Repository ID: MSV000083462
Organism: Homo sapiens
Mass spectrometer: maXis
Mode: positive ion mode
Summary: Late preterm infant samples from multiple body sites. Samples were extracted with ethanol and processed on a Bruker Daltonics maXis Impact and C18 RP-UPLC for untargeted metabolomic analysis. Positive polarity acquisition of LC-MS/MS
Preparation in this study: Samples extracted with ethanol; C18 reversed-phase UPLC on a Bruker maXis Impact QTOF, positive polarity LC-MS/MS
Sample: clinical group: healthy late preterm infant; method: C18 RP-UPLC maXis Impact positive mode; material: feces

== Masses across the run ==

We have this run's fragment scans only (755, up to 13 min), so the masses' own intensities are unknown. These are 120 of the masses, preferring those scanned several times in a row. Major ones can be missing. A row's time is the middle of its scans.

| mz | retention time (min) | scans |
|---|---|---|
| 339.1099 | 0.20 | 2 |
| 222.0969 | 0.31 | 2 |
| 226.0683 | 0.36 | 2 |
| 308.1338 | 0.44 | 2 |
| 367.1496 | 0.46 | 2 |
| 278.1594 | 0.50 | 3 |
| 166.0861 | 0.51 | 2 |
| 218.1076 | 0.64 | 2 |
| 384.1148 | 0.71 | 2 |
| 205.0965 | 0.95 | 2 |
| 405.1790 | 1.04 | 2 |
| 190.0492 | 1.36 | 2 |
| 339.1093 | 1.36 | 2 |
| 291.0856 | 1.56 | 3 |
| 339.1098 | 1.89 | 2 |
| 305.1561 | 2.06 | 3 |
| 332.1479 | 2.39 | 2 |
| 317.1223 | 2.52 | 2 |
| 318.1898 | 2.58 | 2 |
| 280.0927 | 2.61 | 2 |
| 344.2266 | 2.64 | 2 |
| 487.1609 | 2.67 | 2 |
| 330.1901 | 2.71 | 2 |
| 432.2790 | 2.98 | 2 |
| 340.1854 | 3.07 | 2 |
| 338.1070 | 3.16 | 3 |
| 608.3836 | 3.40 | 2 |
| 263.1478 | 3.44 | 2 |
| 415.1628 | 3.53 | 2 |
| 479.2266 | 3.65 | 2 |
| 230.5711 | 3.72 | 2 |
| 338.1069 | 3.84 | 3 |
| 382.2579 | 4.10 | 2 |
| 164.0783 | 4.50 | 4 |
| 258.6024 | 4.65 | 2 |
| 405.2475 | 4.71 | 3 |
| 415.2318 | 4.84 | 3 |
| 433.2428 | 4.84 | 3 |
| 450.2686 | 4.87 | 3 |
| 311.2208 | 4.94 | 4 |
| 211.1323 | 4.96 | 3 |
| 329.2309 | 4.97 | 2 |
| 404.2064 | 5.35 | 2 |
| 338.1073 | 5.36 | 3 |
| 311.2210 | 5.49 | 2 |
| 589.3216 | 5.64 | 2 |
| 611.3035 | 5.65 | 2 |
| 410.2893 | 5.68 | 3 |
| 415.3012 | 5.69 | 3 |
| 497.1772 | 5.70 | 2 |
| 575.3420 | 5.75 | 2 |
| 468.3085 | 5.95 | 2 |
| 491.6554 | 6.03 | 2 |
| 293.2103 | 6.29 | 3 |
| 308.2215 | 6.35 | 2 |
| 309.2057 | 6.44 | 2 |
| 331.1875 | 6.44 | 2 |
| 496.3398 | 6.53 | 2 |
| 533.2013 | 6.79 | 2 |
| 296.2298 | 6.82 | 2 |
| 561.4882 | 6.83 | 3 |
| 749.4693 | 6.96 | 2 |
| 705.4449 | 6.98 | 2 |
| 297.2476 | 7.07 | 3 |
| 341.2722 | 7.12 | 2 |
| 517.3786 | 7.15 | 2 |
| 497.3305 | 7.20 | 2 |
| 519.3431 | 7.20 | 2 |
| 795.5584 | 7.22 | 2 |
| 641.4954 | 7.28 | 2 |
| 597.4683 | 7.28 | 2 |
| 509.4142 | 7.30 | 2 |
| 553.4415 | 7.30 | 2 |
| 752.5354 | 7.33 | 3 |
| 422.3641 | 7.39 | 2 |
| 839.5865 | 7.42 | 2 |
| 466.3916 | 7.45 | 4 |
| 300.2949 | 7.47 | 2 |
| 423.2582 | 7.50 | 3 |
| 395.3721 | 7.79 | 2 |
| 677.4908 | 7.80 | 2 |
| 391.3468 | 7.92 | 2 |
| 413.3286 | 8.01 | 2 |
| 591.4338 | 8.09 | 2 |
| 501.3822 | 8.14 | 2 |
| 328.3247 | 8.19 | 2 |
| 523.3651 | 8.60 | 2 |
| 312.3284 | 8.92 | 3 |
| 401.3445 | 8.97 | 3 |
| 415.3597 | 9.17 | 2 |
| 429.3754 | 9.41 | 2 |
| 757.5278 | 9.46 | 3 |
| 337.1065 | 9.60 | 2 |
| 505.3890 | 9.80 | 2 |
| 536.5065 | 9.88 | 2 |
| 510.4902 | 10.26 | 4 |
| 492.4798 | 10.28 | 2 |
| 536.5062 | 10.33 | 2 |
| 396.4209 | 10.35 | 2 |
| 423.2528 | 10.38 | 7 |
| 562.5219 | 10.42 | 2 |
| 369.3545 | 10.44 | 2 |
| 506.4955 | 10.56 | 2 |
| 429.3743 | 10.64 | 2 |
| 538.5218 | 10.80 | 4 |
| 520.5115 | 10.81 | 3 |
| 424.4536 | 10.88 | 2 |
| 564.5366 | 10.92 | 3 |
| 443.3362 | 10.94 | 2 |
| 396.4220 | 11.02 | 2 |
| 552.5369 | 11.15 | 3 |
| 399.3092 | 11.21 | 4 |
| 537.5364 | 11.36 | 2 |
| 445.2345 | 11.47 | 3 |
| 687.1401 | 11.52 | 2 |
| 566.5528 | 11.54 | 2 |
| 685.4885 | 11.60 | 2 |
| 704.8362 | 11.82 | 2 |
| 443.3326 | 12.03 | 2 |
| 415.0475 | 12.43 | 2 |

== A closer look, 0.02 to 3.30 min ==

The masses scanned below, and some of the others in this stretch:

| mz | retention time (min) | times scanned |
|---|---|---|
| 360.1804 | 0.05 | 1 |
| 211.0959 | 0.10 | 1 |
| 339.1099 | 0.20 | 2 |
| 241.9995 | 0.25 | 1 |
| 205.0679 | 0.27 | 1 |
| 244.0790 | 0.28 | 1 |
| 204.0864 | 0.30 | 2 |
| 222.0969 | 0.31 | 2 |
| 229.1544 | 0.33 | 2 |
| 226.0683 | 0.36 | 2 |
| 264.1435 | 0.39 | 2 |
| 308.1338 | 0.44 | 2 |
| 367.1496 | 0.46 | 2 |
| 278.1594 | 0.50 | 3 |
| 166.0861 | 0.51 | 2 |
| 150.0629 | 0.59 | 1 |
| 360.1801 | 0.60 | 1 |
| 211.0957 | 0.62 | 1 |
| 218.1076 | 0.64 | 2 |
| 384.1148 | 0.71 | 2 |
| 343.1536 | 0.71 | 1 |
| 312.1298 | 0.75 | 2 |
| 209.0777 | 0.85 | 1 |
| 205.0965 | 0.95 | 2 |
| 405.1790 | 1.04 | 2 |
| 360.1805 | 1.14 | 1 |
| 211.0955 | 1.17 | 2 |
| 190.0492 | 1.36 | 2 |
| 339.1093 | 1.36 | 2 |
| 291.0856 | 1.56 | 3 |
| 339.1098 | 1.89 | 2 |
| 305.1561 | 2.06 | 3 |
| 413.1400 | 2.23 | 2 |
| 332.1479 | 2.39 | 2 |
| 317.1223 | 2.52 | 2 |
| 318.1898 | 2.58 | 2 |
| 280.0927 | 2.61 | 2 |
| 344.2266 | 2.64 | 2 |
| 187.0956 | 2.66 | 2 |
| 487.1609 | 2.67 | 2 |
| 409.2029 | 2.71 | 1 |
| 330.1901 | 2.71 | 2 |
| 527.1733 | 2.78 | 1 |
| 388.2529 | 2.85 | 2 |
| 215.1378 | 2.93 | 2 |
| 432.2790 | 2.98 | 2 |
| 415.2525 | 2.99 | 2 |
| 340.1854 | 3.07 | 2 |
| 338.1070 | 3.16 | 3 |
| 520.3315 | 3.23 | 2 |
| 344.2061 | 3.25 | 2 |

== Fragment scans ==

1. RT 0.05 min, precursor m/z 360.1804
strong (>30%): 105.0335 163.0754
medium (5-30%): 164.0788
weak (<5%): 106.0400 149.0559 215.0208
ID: Tentatively Di(propylene glycol) dibenzoate, CC(COCC(C)OC(=O)c1ccccc1)OC(=O)c1ccccc1 (C20H22O5, [M+NH4]+). Likely class: Benzene and substituted derivatives.
Peak formulas, by exact mass: 163.0754 = C10H11O2+ | 105.0335 = C7H5O+
Chance of each structure for C20H22O5 [M+NH4]+: Di(propylene glycol) dibenzoate, CC(COCC(C)OC(=O)c1ccccc1)OC(=O)c1ccccc1 63% | 2-(2-benzoyloxypropoxy)propyl benzoate, CC(COC(=O)c1ccccc1)OCC(C)OC(=O)c1ccccc1 14% | 2-(1-benzoyloxypropan-2-yloxy)propyl benzoate, CC(COC(=O)c1ccccc1)OC(C)COC(=O)c1ccccc1 6% | 3-(3-benzoyloxypropoxy)propyl benzoate, O=C(OCCCOCCCOC(=O)c1ccccc1)c1ccccc1 4% | something else 13%

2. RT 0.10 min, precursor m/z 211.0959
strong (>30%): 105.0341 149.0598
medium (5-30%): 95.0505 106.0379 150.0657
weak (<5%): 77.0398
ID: Likely 2-(2-Hydroxyethoxy)ethyl benzoate, O=C(OCCOCCO)c1ccccc1 (C11H14O4, [M+H]+). Likely class: Benzene and substituted derivatives.
Peak formulas, by exact mass: 149.0598 = C9H9O2+ (piece *CCOC(=O)c1ccccc1) | 105.0341 = C7H5O+ benzoyl
Chance of each structure for C11H14O4 [M+H]+: 2-(2-Hydroxyethoxy)ethyl benzoate, O=C(OCCOCCO)c1ccccc1 75% | something else 25%

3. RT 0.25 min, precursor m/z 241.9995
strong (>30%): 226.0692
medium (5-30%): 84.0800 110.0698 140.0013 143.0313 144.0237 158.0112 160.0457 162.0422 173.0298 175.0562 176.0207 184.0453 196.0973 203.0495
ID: Likely inorganic or metal-containing ion. This scan alone may not settle the call.

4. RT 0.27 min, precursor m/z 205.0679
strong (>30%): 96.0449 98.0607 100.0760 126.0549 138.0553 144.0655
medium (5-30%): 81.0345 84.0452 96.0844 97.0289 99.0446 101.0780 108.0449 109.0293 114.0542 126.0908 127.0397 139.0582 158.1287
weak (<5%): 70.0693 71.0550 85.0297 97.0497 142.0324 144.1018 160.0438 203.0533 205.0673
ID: Tentative composition C6H14NaO6+. This scan alone may not settle the call. Much of the strong signal is not assigned to this ion.

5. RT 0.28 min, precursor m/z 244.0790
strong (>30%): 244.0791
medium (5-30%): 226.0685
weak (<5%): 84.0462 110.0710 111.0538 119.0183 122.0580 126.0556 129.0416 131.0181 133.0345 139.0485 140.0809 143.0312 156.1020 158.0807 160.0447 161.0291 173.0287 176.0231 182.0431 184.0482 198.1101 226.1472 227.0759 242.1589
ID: Ion C8H15NNaO6+, likely [M+Na]+ of C8H15NO6; structure open.
Peak formulas, by exact mass: 244.0791 = C8H15NNaO6+ precursor | 226.0685 = C8H13NNaO5+ | 182.0431 = C6H9NNaO4+ | 158.0807 = C7H12NO3+ | 143.0312 = C4H8NaO4+ | 126.0556 = C6H8NO2+ | 122.0580 = C5H9NNaO+
Chance of each structure for C8H15NO6 [M+Na]+: N-acetylglucosamine, CC(=O)NC1C(O)OC(CO)C(O)C1O 7% | N-Acetyl-D-Mannosamine, CC(=O)NC(C=O)C(O)C(O)C(O)CO 4% | something else 89%

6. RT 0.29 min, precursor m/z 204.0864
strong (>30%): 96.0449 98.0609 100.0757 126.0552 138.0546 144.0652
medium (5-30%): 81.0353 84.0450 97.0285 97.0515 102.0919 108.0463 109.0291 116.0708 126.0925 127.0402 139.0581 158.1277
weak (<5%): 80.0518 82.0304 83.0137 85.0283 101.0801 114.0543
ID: The ion is C8H14NO5+.
Peak formulas, by exact mass: 144.0652 = C6H10NO3+ | 138.0546 = C7H8NO2+ | 126.0552 = C6H8NO2+ | 116.0708 = C5H10NO2+ | 114.0543 = C5H8NO2+ | 109.0291 = C6H5O2+ | 102.0919 = C5H12NO+ | 100.0757 = C5H10NO+ | 98.0609 = C5H8NO+ | 97.0285 = C5H5O2+ | 96.0449 = C5H6NO+ | 85.0283 = C4H5O2+ | 84.0450 = C4H6NO+

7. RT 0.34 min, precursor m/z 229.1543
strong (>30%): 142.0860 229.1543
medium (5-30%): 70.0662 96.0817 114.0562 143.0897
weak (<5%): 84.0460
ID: Tentatively Tmap, CC(C(=O)N1CCCC1C(=O)[O-])[N+](C)(C)C (C11H21N2O3, [M]+).
Peak formulas, by exact mass: 229.1543 = C11H21N2O3+ precursor | 142.0860 = C7H12NO2+ | 96.0817 = C6H10N+ | 70.0662 = C4H8N+
Chance of each structure: Tmap, CC(C(=O)N1CCCC1C(=O)[O-])[N+](C)(C)C as [M]+ 68% | C[N+](C)(C)CCC(=O)N1CCCC1C(=O)O as [M]+ (in silico) 3% | something else 29%

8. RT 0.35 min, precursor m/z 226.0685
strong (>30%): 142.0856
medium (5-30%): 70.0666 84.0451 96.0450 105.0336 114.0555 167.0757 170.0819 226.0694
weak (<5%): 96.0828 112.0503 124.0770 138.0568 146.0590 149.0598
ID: The ion is C8H13NNaO5+. Another ion of the same compound would help confirm this.
Peak formulas, by exact mass: 226.0694 = C8H13NNaO5+ precursor | 142.0856 = C7H12NO2+ | 114.0555 = C5H8NO2+ | 105.0336 = C7H5O+ | 96.0450 = C5H6NO+ | 84.0451 = C4H6NO+

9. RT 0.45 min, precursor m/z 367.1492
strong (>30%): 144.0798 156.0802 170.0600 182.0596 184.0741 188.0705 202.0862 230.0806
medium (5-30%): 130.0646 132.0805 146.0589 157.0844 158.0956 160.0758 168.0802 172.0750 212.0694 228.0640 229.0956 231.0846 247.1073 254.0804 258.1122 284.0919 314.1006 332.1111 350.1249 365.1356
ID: Formula only (level 4): C17H22N2O7, [M+H]+.
Peak formulas, by exact mass: 350.1249 = C17H20NO7+ | 332.1111 = C17H18NO6+ | 314.1006 = C17H16NO5+ | 284.0919 = C16H14NO4+ | 258.1122 = C15H16NO3+ | 254.0804 = C15H12NO3+ | 247.1073 = C13H15N2O3+ | 230.0806 = C13H12NO3+ | 229.0956 = C13H13N2O2+ | 228.0640 = C10H12O6+• | 202.0862 = C12H12NO2+ | 188.0705 = C11H10NO2+ | 182.0596 = C12H8NO+ | 172.0750 = C11H10NO+ | 170.0600 = C11H8NO+ | 168.0802 = C12H10N+ | 160.0758 = C10H10NO+ | 158.0956 = C11H12N+ | 156.0802 = C11H10N+ | 146.0589 = C9H8NO+ | 144.0798 = C10H10N+ | 132.0805 = C9H10N+ | 130.0646 = C9H8N+

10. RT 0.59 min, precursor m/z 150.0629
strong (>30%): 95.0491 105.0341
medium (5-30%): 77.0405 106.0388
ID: The ion is C9H9O2+. What was isolated is the M+1 isotope of that ion.

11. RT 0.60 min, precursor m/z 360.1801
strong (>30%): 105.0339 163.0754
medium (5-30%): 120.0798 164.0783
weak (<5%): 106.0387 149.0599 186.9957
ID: Tentatively Di(propylene glycol) dibenzoate, CC(COCC(C)OC(=O)c1ccccc1)OC(=O)c1ccccc1 (C20H22O5, [M+NH4]+). Likely class: Benzene and substituted derivatives.
Peak formulas, by exact mass: 163.0754 = C10H11O2+ | 105.0339 = C7H5O+
Chance of each structure for C20H22O5 [M+NH4]+: Di(propylene glycol) dibenzoate, CC(COCC(C)OC(=O)c1ccccc1)OC(=O)c1ccccc1 63% | 2-(2-benzoyloxypropoxy)propyl benzoate, CC(COC(=O)c1ccccc1)OCC(C)OC(=O)c1ccccc1 14% | 2-(1-benzoyloxypropan-2-yloxy)propyl benzoate, CC(COC(=O)c1ccccc1)OC(C)COC(=O)c1ccccc1 6% | 3-(3-benzoyloxypropoxy)propyl benzoate, O=C(OCCCOCCCOC(=O)c1ccccc1)c1ccccc1 4% | something else 13%

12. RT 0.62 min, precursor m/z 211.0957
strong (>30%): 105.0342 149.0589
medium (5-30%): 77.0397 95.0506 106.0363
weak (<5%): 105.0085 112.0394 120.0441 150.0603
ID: Likely 2-(2-Hydroxyethoxy)ethyl benzoate, O=C(OCCOCCO)c1ccccc1 (C11H14O4, [M+H]+). Likely class: Benzene and substituted derivatives.
Peak formulas, by exact mass: 149.0589 = C9H9O2+ (piece *CCOC(=O)c1ccccc1) | 105.0342 = C7H5O+ benzoyl | 77.0397 = C6H5+ phenyl
Chance of each structure for C11H14O4 [M+H]+: 2-(2-Hydroxyethoxy)ethyl benzoate, O=C(OCCOCCO)c1ccccc1 74% | something else 26%

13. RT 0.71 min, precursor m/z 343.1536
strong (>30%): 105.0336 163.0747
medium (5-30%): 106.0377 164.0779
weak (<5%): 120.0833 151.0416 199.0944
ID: Tentatively Di(propylene glycol) dibenzoate, CC(COCC(C)OC(=O)c1ccccc1)OC(=O)c1ccccc1 (C20H22O5, [M+H]+). Likely class: Benzene and substituted derivatives.
Peak formulas, by exact mass: 163.0747 = C10H11O2+ | 105.0336 = C7H5O+
Chance of each structure for C20H22O5 [M+H]+: Di(propylene glycol) dibenzoate, CC(COCC(C)OC(=O)c1ccccc1)OC(=O)c1ccccc1 60% | 2-(2-benzoyloxypropoxy)propyl benzoate, CC(COC(=O)c1ccccc1)OCC(C)OC(=O)c1ccccc1 11% | 3-(3-benzoyloxypropoxy)propyl benzoate, O=C(OCCCOCCCOC(=O)c1ccccc1)c1ccccc1 10% | 2-(1-benzoyloxypropan-2-yloxy)propyl benzoate, CC(COC(=O)c1ccccc1)OC(C)COC(=O)c1ccccc1 9% | something else 10%

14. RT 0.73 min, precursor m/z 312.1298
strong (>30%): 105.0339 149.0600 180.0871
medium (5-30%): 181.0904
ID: Tentatively N2,N2-Dimethylguanosine, CN(C)c1nc2c(ncn2C2OC(CO)C(O)C2O)c(=O)[nH]1 (C12H17N5O5, [M+H]+). Likely class: Purine nucleosides.
Peak formulas, by exact mass: 149.0600 = C9H9O2+ | 105.0339 = C7H5O+
Chance of each structure for C12H17N5O5 [M+H]+: N2,N2-Dimethylguanosine, CN(C)c1nc2c(ncn2C2OC(CO)C(O)C2O)c(=O)[nH]1 68% | something else 32%

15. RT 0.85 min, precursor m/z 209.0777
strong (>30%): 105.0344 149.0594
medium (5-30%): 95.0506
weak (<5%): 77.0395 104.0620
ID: Tentative composition C9H14NaO4+. This scan alone may not settle the call.
Peak formulas, by exact mass: 149.0594 = C9H9O2+ | 105.0344 = C7H5O+ | 77.0395 = C6H5+

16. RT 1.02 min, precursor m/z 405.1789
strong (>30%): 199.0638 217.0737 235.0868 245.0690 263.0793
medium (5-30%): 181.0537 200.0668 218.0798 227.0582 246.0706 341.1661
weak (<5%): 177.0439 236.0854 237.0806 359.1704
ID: Formula candidates: C16H29N4O6S+ 0.13.

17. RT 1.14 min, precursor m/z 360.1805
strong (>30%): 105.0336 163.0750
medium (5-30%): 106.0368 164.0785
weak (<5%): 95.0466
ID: Tentatively Di(propylene glycol) dibenzoate, CC(COCC(C)OC(=O)c1ccccc1)OC(=O)c1ccccc1 (C20H22O5, [M+NH4]+). Likely class: Benzene and substituted derivatives.
Peak formulas, by exact mass: 163.0750 = C10H11O2+ | 105.0336 = C7H5O+
Chance of each structure for C20H22O5 [M+NH4]+: Di(propylene glycol) dibenzoate, CC(COCC(C)OC(=O)c1ccccc1)OC(=O)c1ccccc1 63% | 2-(2-benzoyloxypropoxy)propyl benzoate, CC(COC(=O)c1ccccc1)OCC(C)OC(=O)c1ccccc1 14% | 2-(1-benzoyloxypropan-2-yloxy)propyl benzoate, CC(COC(=O)c1ccccc1)OC(C)COC(=O)c1ccccc1 6% | 3-(3-benzoyloxypropoxy)propyl benzoate, O=C(OCCCOCCCOC(=O)c1ccccc1)c1ccccc1 4% | something else 13%

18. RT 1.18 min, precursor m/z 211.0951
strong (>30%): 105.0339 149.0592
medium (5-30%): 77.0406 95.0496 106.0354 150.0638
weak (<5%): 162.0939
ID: Likely 2-(2-Hydroxyethoxy)ethyl benzoate, O=C(OCCOCCO)c1ccccc1 (C11H14O4, [M+H]+). Likely class: Benzene and substituted derivatives.
Peak formulas, by exact mass: 149.0592 = C9H9O2+ (piece *CCOC(=O)c1ccccc1) | 105.0339 = C7H5O+ benzoyl | 95.0496 = C6H7O+
Chance of each structure for C11H14O4 [M+H]+: 2-(2-Hydroxyethoxy)ethyl benzoate, O=C(OCCOCCO)c1ccccc1 75% | something else 25%

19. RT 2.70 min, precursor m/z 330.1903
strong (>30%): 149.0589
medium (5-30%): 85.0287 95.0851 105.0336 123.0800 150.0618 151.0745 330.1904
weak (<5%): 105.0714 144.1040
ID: The ion is C16H28NO6+. Likely class: Fatty Acyls.
Peak formulas, by exact mass: 330.1904 = C16H28NO6+ precursor | 151.0745 = C9H11O2+ | 149.0589 = C9H9O2+ | 123.0800 = C8H11O+ | 105.0336 = C7H5O+ | 95.0851 = C7H11+ | 85.0287 = C4H5O2+

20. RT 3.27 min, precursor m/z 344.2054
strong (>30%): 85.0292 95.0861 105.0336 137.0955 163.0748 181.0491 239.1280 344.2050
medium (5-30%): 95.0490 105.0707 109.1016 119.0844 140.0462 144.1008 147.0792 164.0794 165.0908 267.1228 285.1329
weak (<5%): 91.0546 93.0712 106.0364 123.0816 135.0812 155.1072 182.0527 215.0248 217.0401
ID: [M+H]+ of CAR 10:2;O2, C17H29NO6 (rule-based lipid annotation).
Peak formulas, by exact mass: 344.2050 = C17H30NO6+ precursor | 285.1329 = C14H21O6+ | 267.1228 = C14H19O5+ | 239.1280 = C13H19O4+ | 181.0491 = C9H9O4+ | 165.0908 = C10H13O2+ | 163.0748 = C10H11O2+ | 144.1008 = C7H14NO2+ | 137.0955 = C9H13O+ | 135.0812 = C9H11O+ | 119.0844 = C9H11+ | 109.1016 = C8H13+ | 105.0707 = C8H9+ | 105.0336 = C7H5O+ | 95.0861 = C7H11+ | 95.0490 = C6H7O+ | 91.0546 = C7H7+ | 85.0292 = C4H5O2+

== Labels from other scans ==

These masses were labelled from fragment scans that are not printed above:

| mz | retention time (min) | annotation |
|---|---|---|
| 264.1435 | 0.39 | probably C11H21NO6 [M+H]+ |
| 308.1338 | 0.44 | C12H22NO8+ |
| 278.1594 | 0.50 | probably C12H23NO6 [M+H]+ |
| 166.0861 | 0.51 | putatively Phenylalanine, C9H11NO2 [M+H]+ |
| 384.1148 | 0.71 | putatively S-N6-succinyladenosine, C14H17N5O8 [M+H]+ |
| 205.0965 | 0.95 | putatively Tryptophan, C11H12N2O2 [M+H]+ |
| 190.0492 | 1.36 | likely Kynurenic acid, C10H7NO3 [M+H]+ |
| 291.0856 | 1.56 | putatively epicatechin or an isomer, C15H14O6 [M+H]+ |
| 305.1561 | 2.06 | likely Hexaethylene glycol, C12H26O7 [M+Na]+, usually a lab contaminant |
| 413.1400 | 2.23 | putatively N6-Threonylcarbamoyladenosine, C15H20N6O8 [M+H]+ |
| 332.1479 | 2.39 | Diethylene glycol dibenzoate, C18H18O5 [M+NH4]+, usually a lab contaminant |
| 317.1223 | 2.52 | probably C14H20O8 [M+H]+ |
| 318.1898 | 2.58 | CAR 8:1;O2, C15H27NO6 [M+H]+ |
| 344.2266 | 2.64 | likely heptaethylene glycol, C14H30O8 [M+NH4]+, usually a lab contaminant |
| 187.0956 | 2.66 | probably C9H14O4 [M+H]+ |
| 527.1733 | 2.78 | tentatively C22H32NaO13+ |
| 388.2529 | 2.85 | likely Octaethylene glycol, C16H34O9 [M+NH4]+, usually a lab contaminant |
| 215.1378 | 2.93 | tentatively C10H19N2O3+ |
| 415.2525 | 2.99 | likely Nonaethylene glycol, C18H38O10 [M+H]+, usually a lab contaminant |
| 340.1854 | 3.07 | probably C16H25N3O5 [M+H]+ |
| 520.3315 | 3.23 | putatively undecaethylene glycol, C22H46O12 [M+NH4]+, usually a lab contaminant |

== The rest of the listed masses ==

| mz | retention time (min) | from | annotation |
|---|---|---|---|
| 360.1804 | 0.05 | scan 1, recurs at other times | tentatively Di(propylene glycol) dibenzoate, C20H22O5 [M+NH4]+, usually a lab contaminant (perhaps background, or a peak's tail) |
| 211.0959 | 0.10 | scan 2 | likely 2-(2-Hydroxyethoxy)ethyl benzoate, C11H14O4 [M+H]+, usually a lab contaminant |
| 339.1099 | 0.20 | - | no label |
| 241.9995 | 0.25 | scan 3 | probably an inorganic or metal-containing ion |
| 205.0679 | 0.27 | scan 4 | tentatively C6H14NaO6+ (the spectrum may be mixed) |
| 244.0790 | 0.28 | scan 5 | probably C8H15NO6 [M+Na]+ |
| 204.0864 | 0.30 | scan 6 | C8H14NO5+ |
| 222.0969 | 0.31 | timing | probably [M+H]+ of the molecule that gives 244.0790 (C8H15NO6) |
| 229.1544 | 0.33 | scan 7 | tentatively Tmap, C11H21N2O3 [M]+ |
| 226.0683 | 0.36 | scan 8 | probably C8H13NNaO5+ |
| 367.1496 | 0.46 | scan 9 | probably C17H22N2O7 [M+H]+ |
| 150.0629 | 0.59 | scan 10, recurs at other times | perhaps an isotope peak of C9H9O2+ (perhaps background, or a peak's tail) |
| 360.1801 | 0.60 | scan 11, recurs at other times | tentatively Di(propylene glycol) dibenzoate, C20H22O5 [M+NH4]+, usually a lab contaminant (perhaps background, or a peak's tail) |
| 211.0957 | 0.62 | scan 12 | likely 2-(2-Hydroxyethoxy)ethyl benzoate, C11H14O4 [M+H]+, usually a lab contaminant |
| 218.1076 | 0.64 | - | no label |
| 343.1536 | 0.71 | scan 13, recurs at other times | tentatively Di(propylene glycol) dibenzoate, C20H22O5 [M+H]+, usually a lab contaminant (perhaps background, or a peak's tail) |
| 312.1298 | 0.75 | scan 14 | tentatively N2,N2-Dimethylguanosine, C12H17N5O5 [M+H]+ |
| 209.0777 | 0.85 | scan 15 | tentatively C9H14NaO4+ |
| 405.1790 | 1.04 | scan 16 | no label |
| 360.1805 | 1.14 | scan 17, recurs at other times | tentatively Di(propylene glycol) dibenzoate, C20H22O5 [M+NH4]+, usually a lab contaminant (perhaps background, or a peak's tail) |
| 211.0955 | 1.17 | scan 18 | likely 2-(2-Hydroxyethoxy)ethyl benzoate, C11H14O4 [M+H]+, usually a lab contaminant |
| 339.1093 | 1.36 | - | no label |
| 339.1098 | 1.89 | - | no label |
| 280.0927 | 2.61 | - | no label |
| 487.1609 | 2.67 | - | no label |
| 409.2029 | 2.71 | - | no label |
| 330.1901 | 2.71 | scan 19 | C16H28NO6+ |
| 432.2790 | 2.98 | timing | probably [M+NH4]+ of the molecule that gives 415.2525 (likely Nonaethylene glycol), usually a lab contaminant |
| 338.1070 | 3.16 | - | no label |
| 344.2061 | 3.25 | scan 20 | CAR 10:2;O2, C17H29NO6 [M+H]+ |

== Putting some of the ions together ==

- At 0.28 min, 2 masses probably come from one molecule, C8H15NO6: 244.0790 [M+Na]+ and 222.0969 [M+H]+.
- At 2.99 min, 2 masses probably come from one molecule, likely Nonaethylene glycol (C18H38O10), usually a lab contaminant: 415.2525 [M+H]+ and 432.2790 [M+NH4]+.